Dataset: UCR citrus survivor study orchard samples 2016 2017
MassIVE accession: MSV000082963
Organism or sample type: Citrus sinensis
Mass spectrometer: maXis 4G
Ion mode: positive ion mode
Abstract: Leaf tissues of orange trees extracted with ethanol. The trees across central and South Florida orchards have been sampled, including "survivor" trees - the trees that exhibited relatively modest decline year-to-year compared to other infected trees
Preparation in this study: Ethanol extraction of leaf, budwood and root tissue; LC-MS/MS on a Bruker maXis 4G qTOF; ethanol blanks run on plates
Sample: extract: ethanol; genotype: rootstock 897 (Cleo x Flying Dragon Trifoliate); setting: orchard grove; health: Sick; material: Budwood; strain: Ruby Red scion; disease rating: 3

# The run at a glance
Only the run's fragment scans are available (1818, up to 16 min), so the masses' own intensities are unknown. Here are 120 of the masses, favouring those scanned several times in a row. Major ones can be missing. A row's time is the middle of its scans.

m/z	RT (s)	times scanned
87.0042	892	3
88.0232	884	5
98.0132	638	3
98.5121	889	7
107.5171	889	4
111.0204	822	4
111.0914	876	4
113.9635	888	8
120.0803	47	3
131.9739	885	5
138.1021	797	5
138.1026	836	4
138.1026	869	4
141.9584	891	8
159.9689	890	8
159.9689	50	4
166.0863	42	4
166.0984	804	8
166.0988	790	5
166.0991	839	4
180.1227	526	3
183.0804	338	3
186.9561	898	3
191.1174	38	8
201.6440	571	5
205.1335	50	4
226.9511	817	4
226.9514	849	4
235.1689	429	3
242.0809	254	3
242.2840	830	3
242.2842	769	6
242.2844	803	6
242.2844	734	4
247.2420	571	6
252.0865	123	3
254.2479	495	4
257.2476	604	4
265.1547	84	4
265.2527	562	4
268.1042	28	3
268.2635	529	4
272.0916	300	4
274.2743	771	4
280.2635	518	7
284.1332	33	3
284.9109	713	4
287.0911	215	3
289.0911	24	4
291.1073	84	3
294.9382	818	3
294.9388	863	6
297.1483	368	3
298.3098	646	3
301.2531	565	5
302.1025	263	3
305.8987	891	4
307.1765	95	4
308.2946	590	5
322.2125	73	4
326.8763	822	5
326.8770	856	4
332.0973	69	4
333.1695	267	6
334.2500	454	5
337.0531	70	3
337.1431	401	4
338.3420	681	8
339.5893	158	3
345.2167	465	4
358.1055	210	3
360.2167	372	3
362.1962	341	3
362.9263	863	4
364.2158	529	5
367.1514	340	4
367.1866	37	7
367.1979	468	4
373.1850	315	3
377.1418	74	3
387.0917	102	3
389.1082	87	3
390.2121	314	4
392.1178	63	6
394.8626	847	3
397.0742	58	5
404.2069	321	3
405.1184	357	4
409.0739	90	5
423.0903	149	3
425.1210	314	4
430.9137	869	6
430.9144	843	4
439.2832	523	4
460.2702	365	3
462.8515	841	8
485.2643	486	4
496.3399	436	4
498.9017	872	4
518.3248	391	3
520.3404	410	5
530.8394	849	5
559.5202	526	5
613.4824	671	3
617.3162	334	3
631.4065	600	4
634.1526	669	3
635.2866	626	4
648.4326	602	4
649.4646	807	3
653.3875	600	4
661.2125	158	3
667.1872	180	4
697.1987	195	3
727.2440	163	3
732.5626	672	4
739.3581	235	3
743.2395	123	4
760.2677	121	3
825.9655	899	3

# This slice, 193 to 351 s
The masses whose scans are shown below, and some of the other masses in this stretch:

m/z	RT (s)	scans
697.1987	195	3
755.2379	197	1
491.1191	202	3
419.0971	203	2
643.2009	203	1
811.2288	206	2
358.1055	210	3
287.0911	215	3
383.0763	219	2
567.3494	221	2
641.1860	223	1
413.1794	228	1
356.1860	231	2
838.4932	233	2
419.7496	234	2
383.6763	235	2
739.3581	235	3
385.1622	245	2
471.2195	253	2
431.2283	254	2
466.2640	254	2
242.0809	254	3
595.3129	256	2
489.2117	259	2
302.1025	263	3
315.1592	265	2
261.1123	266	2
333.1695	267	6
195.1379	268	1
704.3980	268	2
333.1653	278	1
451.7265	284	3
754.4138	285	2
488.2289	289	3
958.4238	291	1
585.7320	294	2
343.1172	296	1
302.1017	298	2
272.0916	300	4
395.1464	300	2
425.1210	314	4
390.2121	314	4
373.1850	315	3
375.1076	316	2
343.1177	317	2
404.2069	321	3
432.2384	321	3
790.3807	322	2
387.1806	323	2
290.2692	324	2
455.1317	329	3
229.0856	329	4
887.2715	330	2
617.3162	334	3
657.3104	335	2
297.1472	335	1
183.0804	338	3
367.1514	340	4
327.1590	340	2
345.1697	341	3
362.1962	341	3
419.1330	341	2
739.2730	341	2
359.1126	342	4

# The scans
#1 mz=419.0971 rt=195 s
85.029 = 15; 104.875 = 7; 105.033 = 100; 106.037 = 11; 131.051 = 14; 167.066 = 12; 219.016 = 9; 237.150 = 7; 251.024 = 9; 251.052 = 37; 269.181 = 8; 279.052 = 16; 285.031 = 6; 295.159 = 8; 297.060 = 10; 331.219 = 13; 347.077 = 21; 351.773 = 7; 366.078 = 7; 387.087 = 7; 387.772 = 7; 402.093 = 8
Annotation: Composition C20H19O10+; not identified further.
Peak formulas, by exact mass:
- 297.060 C13H13O8+
- 105.033 C7H5O+
- 85.029 C4H5O2+

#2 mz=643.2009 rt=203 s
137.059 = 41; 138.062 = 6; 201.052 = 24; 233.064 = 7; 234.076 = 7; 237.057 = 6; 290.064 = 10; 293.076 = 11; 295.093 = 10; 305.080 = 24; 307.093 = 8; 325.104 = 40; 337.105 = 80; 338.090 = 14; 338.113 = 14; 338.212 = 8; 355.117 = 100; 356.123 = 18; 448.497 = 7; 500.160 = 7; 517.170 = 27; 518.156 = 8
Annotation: Composition C32H35O14+; not identified further.
Peak formulas, by exact mass:
- 517.170 C26H29O11+
- 355.117 C20H19O6+
- 337.105 C20H17O5+
- 305.080 C19H13O4+
- 290.064 C11H14O9+•
- 137.059 C8H9O2+

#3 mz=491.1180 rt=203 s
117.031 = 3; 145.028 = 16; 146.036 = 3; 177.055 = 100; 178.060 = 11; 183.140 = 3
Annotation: Composition C23H23O12+; not identified further. Class: Cinnamic acids and derivatives.
Peak formulas, by exact mass:
- 177.055 C10H9O3+
- 145.028 C9H5O2+

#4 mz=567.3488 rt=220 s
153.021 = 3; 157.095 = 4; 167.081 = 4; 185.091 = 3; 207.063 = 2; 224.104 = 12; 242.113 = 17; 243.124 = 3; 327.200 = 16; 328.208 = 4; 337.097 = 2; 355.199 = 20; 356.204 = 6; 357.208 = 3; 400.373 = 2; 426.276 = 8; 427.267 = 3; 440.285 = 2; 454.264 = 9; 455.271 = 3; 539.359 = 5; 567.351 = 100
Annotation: C27H47N6O7+; most likely C27H46N6O7 as [M+H]+. No structure assigned.
Possible structures for C27H46N6O7 [M+H]+ (probability):
- Cyclo(glycylleucylvalylleucylprolylseryl), CC(C)CC1N=C(O)C(C(C)C)N=C(O)C(CC(C)C)N=C(O)CN=C(O)C(CO)N=C(O)C2CCCN2C1=O: 0.09
- CCC(C)C1NC(=O)CNC(=O)C(CO)NC(=O)C2CCCN2C(=O)C(C(C)CC)NC(=O)C(C(C)C)NC1=O (in silico): 0.06
- none of these: 0.85
Peak formulas, by exact mass:
- 567.351 C27H47N6O7+ (precursor)
- 454.264 C21H36N5O6+
- 440.285 C21H38N5O5+
- 427.267 C19H35N6O5+
- 426.276 C25H36N3O3+
- 355.199 C18H29NO6+•
- 328.208 C12H30N3O7+
- 243.124 C13H15N4O+
- 242.113 C10H16N3O4+
- 224.104 C12H16O4+•
- 207.063 C7H7N6O2+
- 167.081 C8H11N2O2+

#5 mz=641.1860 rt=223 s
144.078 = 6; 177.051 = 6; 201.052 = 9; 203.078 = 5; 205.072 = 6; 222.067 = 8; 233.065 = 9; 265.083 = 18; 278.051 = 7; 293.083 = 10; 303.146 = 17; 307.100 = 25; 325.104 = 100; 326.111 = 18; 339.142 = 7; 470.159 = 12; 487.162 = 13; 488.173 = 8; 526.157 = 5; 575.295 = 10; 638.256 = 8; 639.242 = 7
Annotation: Ion formula probably C32H33O14+. This scan alone may not settle the call.

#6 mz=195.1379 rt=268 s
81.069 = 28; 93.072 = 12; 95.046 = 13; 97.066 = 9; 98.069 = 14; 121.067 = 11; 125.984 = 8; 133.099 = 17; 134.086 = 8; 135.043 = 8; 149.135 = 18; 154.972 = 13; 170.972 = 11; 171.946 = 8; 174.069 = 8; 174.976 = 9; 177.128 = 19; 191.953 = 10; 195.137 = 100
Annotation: Composition C12H19O2+; not identified further.

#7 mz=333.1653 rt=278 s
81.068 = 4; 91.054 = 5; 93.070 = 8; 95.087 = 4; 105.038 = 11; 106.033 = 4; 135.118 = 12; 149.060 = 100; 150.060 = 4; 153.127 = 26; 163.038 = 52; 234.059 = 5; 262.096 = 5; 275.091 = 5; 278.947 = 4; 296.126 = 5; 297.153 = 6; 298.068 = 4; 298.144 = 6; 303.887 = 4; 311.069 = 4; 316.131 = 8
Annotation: By mass alone: 153.127 C10H17O+, 93.070 C7H9+.

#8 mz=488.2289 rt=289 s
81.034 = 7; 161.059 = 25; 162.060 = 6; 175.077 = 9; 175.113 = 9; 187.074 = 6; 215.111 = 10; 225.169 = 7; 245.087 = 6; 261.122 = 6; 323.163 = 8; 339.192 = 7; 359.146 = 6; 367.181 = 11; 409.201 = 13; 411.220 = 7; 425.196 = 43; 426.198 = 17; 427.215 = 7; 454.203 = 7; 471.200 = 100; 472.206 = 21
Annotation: [M+NH4]+ of C26H30O8; best candidate, uncertain: Limonin, CC1(C)OC2CC(=O)OCC23C1CC(=O)C1(C)C3CCC2(C)C(c3ccoc3)OC(=O)C3OC321.
Possible structures for C26H30O8 [M+NH4]+ (probability):
- Limonin, CC1(C)OC2CC(=O)OCC23C1CC(=O)C1(C)C3CCC2(C)C(c3ccoc3)OC(=O)C3OC321: 0.58
- none of these: 0.42
Peak formulas, by exact mass:
- 471.200 C26H31O8+
- 425.196 C25H29O6+
- 409.201 C25H29O5+
- 323.163 C21H23O3+
- 161.059 C10H9O2+
- 81.034 C5H5O+

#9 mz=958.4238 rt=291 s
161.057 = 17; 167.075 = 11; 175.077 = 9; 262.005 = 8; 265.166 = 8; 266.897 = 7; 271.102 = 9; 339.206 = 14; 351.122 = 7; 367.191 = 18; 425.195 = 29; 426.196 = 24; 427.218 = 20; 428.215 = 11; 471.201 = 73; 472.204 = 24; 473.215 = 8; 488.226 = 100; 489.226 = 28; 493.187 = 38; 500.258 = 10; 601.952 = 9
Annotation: Comes out with scan 8, and together they fit one molecule, C26H30O8, as [M+NH4]+ there and [2M+NH4]+ here. [2M+NH4]+ of C26H30O8; best candidate, uncertain: Limonin, CC1(C)OC2CC(=O)OCC23C1CC(=O)C1(C)C3CCC2(C)C(c3ccoc3)OC(=O)C3OC321. Another ion of the same compound would help confirm this.
Peak formulas, by exact mass:
- 500.258 C35H34NO2+
- 493.187 C31H27NO5+•
- 489.226 C30H33O6+
- 488.226 C26H34NO8+
- 473.215 C26H33O8+
- 471.201 C26H31O8+
- 427.218 C18H35O11+
- 426.196 C17H32NO11+
- 425.195 C25H29O6+
- 367.191 C26H25NO+•
- 351.122 C21H19O5+
- 271.102 C9H19O9+

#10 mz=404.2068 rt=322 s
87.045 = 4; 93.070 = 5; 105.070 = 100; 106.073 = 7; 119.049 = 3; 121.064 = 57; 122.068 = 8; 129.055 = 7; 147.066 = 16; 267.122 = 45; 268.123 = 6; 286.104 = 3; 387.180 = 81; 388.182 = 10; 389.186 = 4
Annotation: C22H30NO6+; most likely C22H26O6 as [M+NH4]+. No structure assigned.
Possible structures for C22H26O6 [M+NH4]+ (probability):
- Cc1ccc(C2OC3COC(c4ccc(C)cc4)OC3C(C(O)CO)O2)cc1: 0.47
- Cc1cccc(C2OC3COC(c4cccc(C)c4)OC3C(C(O)CO)O2)c1: 0.06
- Cc1ccccc1C1OC2COC(c3ccccc3C)OC2C(C(O)CO)O1: 0.05
- Cc1ccc(C2OCC(C3OC(c4ccc(C)cc4)OC3C(O)CO)O2)cc1: 0.04
- none of these: 0.38
Peak formulas, by exact mass:
- 387.180 C22H27O6+
- 267.122 C14H19O5+
- 147.066 C6H11O4+
- 129.055 C6H9O3+
- 121.064 C8H9O+
- 105.070 C8H9+
- 93.070 C7H9+

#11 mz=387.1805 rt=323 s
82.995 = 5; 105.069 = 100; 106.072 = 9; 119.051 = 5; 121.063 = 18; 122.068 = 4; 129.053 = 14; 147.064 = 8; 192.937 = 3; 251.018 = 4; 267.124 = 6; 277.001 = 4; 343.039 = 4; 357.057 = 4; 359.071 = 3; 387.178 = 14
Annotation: Elutes with scan 10, and the two masses fit one molecule, C22H26O6, as [M+NH4]+ there and [M+H]+ here. [M+H]+ of C22H26O6; best candidate, uncertain: Cc1ccc(C2OC3COC(c4ccc(C)cc4)OC3C(C(O)CO)O2)cc1. This scan alone may not settle the call.
Possible structures for C22H26O6 [M+H]+ (probability):
- Cc1ccc(C2OC3COC(c4ccc(C)cc4)OC3C(C(O)CO)O2)cc1: 0.60
- Cc1ccccc1C1OC2COC(c3ccccc3C)OC2C(C(O)CO)O1: 0.03
- none of these: 0.37
Peak formulas, by exact mass:
- 387.178 C22H27O6+ (precursor)
- 147.064 C6H11O4+
- 105.069 C8H9+

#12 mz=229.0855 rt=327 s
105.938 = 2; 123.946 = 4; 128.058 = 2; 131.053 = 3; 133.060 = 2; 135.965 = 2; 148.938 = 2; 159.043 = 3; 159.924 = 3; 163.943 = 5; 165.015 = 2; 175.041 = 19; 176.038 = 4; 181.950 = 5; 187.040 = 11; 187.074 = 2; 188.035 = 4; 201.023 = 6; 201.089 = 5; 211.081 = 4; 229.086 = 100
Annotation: Ion formula probably C14H13O3+.

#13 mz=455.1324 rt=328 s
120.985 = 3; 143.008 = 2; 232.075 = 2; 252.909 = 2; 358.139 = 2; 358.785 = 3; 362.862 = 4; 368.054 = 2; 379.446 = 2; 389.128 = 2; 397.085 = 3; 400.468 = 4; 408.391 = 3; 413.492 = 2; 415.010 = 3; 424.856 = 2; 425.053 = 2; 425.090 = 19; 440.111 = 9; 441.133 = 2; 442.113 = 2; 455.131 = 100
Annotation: Composition C22H24NaO9+; not identified further. This scan alone may not settle the call.

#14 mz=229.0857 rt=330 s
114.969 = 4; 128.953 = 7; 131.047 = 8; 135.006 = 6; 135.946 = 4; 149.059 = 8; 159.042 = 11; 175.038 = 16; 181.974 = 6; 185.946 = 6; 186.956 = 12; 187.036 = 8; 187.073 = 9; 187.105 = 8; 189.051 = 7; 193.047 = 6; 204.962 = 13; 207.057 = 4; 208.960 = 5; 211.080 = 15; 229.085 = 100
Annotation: Ion formula probably C14H13O3+.

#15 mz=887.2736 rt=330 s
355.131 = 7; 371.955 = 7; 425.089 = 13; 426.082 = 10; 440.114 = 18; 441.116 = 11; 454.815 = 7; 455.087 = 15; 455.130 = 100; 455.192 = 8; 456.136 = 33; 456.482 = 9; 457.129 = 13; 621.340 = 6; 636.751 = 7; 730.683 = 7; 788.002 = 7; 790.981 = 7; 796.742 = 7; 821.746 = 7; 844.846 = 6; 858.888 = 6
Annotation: Ion formula probably C44H48NaO18+.
Peak formulas, by exact mass:
- 457.129 C18H26NaO12+
- 456.136 C31H20O4+•
- 455.192 C22H31O10+
- 455.130 C22H24NaO9+
- 425.089 C13H22NaO14+

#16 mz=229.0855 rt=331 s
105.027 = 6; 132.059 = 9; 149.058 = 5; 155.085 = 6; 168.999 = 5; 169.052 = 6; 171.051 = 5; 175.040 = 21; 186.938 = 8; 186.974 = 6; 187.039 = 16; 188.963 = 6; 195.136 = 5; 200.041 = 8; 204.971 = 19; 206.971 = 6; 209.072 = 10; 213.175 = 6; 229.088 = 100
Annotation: Precursor loses C3H6 to 187.039, C2H2O3 to 155.085. By mass alone: 155.085 C12H11+.

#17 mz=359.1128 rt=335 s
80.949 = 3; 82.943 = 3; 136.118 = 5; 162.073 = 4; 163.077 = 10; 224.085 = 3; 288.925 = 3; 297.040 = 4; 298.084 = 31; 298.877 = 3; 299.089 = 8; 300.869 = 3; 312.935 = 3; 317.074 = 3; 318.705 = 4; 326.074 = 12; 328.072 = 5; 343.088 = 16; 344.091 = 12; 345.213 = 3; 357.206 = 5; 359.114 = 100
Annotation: Composition C19H19O7+; not identified further.

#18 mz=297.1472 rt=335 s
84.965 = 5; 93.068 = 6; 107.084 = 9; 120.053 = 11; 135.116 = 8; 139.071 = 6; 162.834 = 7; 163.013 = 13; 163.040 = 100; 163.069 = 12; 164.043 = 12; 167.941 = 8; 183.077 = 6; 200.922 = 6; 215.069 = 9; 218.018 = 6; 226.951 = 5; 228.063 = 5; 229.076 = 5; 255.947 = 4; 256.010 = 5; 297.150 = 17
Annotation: Composition C19H21O3+; not identified further. This scan alone may not settle the call.

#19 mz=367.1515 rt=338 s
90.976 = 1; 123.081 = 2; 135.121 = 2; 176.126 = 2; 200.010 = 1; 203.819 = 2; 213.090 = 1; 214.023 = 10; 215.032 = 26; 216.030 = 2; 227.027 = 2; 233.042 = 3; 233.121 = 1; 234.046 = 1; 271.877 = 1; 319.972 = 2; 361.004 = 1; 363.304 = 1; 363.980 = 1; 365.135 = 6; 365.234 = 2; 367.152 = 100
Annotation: C20H24NaO5+; most likely C20H24O5 as [M+Na]+. No structure assigned.
Peak formulas, by exact mass:
- 367.152 C20H24NaO5+ (precursor)
- 233.042 C10H10NaO5+
- 215.032 C10H8NaO4+
- 214.023 C10H7NaO4+•
- 213.090 C14H13O2+
- 123.081 C8H11O+

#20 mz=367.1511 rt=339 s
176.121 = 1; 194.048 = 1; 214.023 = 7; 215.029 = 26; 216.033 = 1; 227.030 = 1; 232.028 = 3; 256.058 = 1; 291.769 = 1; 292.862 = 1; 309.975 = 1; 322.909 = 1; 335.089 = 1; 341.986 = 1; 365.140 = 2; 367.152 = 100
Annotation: Ion formula probably C20H24NaO5+. This scan alone may not settle the call.

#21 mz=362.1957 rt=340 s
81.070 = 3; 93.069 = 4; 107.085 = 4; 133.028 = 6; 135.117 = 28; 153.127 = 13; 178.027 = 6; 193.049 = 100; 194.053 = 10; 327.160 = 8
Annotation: Comes out with scan 19, and together they fit one molecule, C20H24O5, as [M+Na]+ there and [M+NH4]+ here. That would make the ion C20H28NO5+.
Peak formulas, by exact mass:
- 327.160 C20H23O4+
- 193.049 C10H9O4+
- 153.127 C10H17O+
- 135.117 C10H15+
- 133.028 C8H5O2+
- 107.085 C8H11+
- 93.069 C7H9+

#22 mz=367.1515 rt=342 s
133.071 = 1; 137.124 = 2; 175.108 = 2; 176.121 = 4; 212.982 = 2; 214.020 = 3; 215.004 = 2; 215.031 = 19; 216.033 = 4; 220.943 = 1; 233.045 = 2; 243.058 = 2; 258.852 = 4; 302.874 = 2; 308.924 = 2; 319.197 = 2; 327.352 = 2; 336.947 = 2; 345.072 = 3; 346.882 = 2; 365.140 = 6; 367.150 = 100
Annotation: C20H24NaO5+; most likely C20H24O5 as [M+Na]+. No structure assigned.

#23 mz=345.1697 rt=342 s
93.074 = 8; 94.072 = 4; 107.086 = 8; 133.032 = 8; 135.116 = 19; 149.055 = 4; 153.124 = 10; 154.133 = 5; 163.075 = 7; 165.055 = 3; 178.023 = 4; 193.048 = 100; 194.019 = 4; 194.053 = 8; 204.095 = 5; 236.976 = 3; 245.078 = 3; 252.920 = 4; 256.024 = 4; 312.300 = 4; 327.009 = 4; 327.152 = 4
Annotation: Elutes with scan 19, and the two masses fit one molecule, C20H24O5, as [M+Na]+ there and [M+H]+ here. That would make the ion C20H25O5+.

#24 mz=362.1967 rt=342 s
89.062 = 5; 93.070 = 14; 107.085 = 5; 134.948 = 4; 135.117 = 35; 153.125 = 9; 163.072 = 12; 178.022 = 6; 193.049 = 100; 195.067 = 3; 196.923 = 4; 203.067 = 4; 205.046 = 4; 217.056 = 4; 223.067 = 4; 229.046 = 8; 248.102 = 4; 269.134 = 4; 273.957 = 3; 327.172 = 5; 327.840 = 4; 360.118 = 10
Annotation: Comes out with scan 19, and together they fit one molecule, C20H24O5, as [M+Na]+ there and [M+NH4]+ here. So this ion is probably C20H28NO5+.
Peak formulas, by exact mass:
- 193.049 C10H9O4+
- 135.117 C10H15+
- 107.085 C8H11+
- 93.070 C7H9+

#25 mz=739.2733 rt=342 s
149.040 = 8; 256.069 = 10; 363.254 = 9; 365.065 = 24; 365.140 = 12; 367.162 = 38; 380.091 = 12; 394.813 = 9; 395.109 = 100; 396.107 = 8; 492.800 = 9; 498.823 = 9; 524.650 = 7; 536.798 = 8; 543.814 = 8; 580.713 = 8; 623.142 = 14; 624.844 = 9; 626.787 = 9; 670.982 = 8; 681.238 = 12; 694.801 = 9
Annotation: Ion formula probably C40H44NaO12+. This scan alone may not settle the call.
Peak formulas, by exact mass:
- 395.109 C20H20NaO7+
- 365.140 C13H26NaO10+
- 365.065 C20H13O7+

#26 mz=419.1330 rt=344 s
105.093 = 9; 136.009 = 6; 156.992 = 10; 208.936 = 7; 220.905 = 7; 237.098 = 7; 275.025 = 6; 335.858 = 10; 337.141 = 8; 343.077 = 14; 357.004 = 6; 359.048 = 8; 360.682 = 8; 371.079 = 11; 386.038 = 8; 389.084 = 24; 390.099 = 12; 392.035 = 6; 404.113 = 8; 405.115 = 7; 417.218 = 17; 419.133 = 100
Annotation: C21H23O9+; most likely C21H22O9 as [M+H]+. No structure assigned.

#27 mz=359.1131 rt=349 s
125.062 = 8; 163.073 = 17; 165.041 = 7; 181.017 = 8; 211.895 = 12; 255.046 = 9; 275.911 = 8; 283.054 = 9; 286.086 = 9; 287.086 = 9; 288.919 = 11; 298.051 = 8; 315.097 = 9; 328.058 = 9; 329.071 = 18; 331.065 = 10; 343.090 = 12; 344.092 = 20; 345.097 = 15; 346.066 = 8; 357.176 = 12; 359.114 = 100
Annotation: Composition C19H19O7+; not identified further. This scan alone may not settle the call.

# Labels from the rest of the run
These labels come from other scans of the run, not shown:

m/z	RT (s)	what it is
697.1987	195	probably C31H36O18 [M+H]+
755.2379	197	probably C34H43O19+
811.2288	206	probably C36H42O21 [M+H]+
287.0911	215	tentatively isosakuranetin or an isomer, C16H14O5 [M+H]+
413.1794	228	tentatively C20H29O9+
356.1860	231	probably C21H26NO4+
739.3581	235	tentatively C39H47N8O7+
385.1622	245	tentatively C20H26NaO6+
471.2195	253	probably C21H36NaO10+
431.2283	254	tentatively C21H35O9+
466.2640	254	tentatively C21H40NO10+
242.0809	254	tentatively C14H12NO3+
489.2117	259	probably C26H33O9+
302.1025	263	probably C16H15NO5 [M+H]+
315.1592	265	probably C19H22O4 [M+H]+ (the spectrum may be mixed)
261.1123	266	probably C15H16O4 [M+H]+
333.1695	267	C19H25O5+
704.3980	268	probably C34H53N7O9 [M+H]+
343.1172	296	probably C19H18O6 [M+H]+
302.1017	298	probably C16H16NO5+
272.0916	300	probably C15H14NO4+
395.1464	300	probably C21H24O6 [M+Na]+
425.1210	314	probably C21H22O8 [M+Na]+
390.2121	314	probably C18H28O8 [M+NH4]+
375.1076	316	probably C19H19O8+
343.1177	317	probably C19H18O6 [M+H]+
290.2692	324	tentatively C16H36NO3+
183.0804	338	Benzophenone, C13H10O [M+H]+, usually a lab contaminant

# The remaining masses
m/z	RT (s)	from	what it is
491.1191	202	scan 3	C23H23O12+
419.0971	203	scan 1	C20H19O10+
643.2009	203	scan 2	C32H35O14+
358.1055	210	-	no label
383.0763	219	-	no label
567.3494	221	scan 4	probably C27H46N6O7 [M+H]+
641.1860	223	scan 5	tentatively C32H33O14+
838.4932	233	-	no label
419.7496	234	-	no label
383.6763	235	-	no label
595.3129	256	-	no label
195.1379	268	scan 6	probably C12H19O2+
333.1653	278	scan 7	no label
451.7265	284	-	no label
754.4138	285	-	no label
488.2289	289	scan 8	tentatively Limonin, C26H30O8 [M+NH4]+
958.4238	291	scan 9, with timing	probably [2M+NH4]+ of the molecule that gives 488.2289 (tentatively Limonin)
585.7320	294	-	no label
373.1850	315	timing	probably [M+H]+ of the molecule that gives 390.2121 (C18H28O8)
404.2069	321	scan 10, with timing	probably [M+NH4]+ of the molecule that gives 387.1806 (C22H26O6)
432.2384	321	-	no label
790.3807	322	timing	probably [2M+NH4]+ of the molecule that gives 387.1806 (C22H26O6)
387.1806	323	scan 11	tentatively Cc1ccc(C2OC3COC(c4ccc(C)cc4)OC3C(C(O)CO)O2)cc1, C22H26O6 [M+H]+
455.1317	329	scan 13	probably C22H24NaO9+
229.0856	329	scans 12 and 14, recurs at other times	tentatively C14H13O3+ (perhaps background, or a peak's tail)
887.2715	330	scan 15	tentatively C44H48NaO18+
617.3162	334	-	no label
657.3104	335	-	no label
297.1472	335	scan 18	probably C19H21O3+
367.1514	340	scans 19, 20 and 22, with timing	probably [M+Na]+ of the molecule that gives 362.1962 (C20H24O5)
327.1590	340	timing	probably [M+H-H2O]+ of the molecule that gives 362.1962 (C20H24O5)
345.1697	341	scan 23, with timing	probably [M+H]+ of the molecule that gives 362.1962 (C20H24O5)
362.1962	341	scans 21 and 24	probably C20H24O5 [M+NH4]+
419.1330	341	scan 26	probably C21H22O9 [M+H]+
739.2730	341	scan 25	tentatively C40H44NaO12+
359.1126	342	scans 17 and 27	probably C19H19O7+

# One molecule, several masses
- At 289 s, 2 masses probably come from one molecule, tentatively Limonin (C26H30O8): 488.2289 [M+NH4]+ and 958.4238 [2M+NH4]+.
- At 314 s, 2 masses probably come from one molecule, C18H28O8: 390.2121 [M+NH4]+ and 373.1850 [M+H]+.
- At 323 s, 3 masses probably come from one molecule, tentatively Cc1ccc(C2OC3COC(c4ccc(C)cc4)OC3C(C(O)CO)O2)cc1 (C22H26O6): 387.1806 [M+H]+, 404.2069 [M+NH4]+ and 790.3807 [2M+NH4]+.
- At 341 s, 4 masses probably come from one molecule, C20H24O5: 362.1962 [M+NH4]+, 345.1697 [M+H]+, 367.1514 [M+Na]+ and 327.1590 [M+H-H2O]+.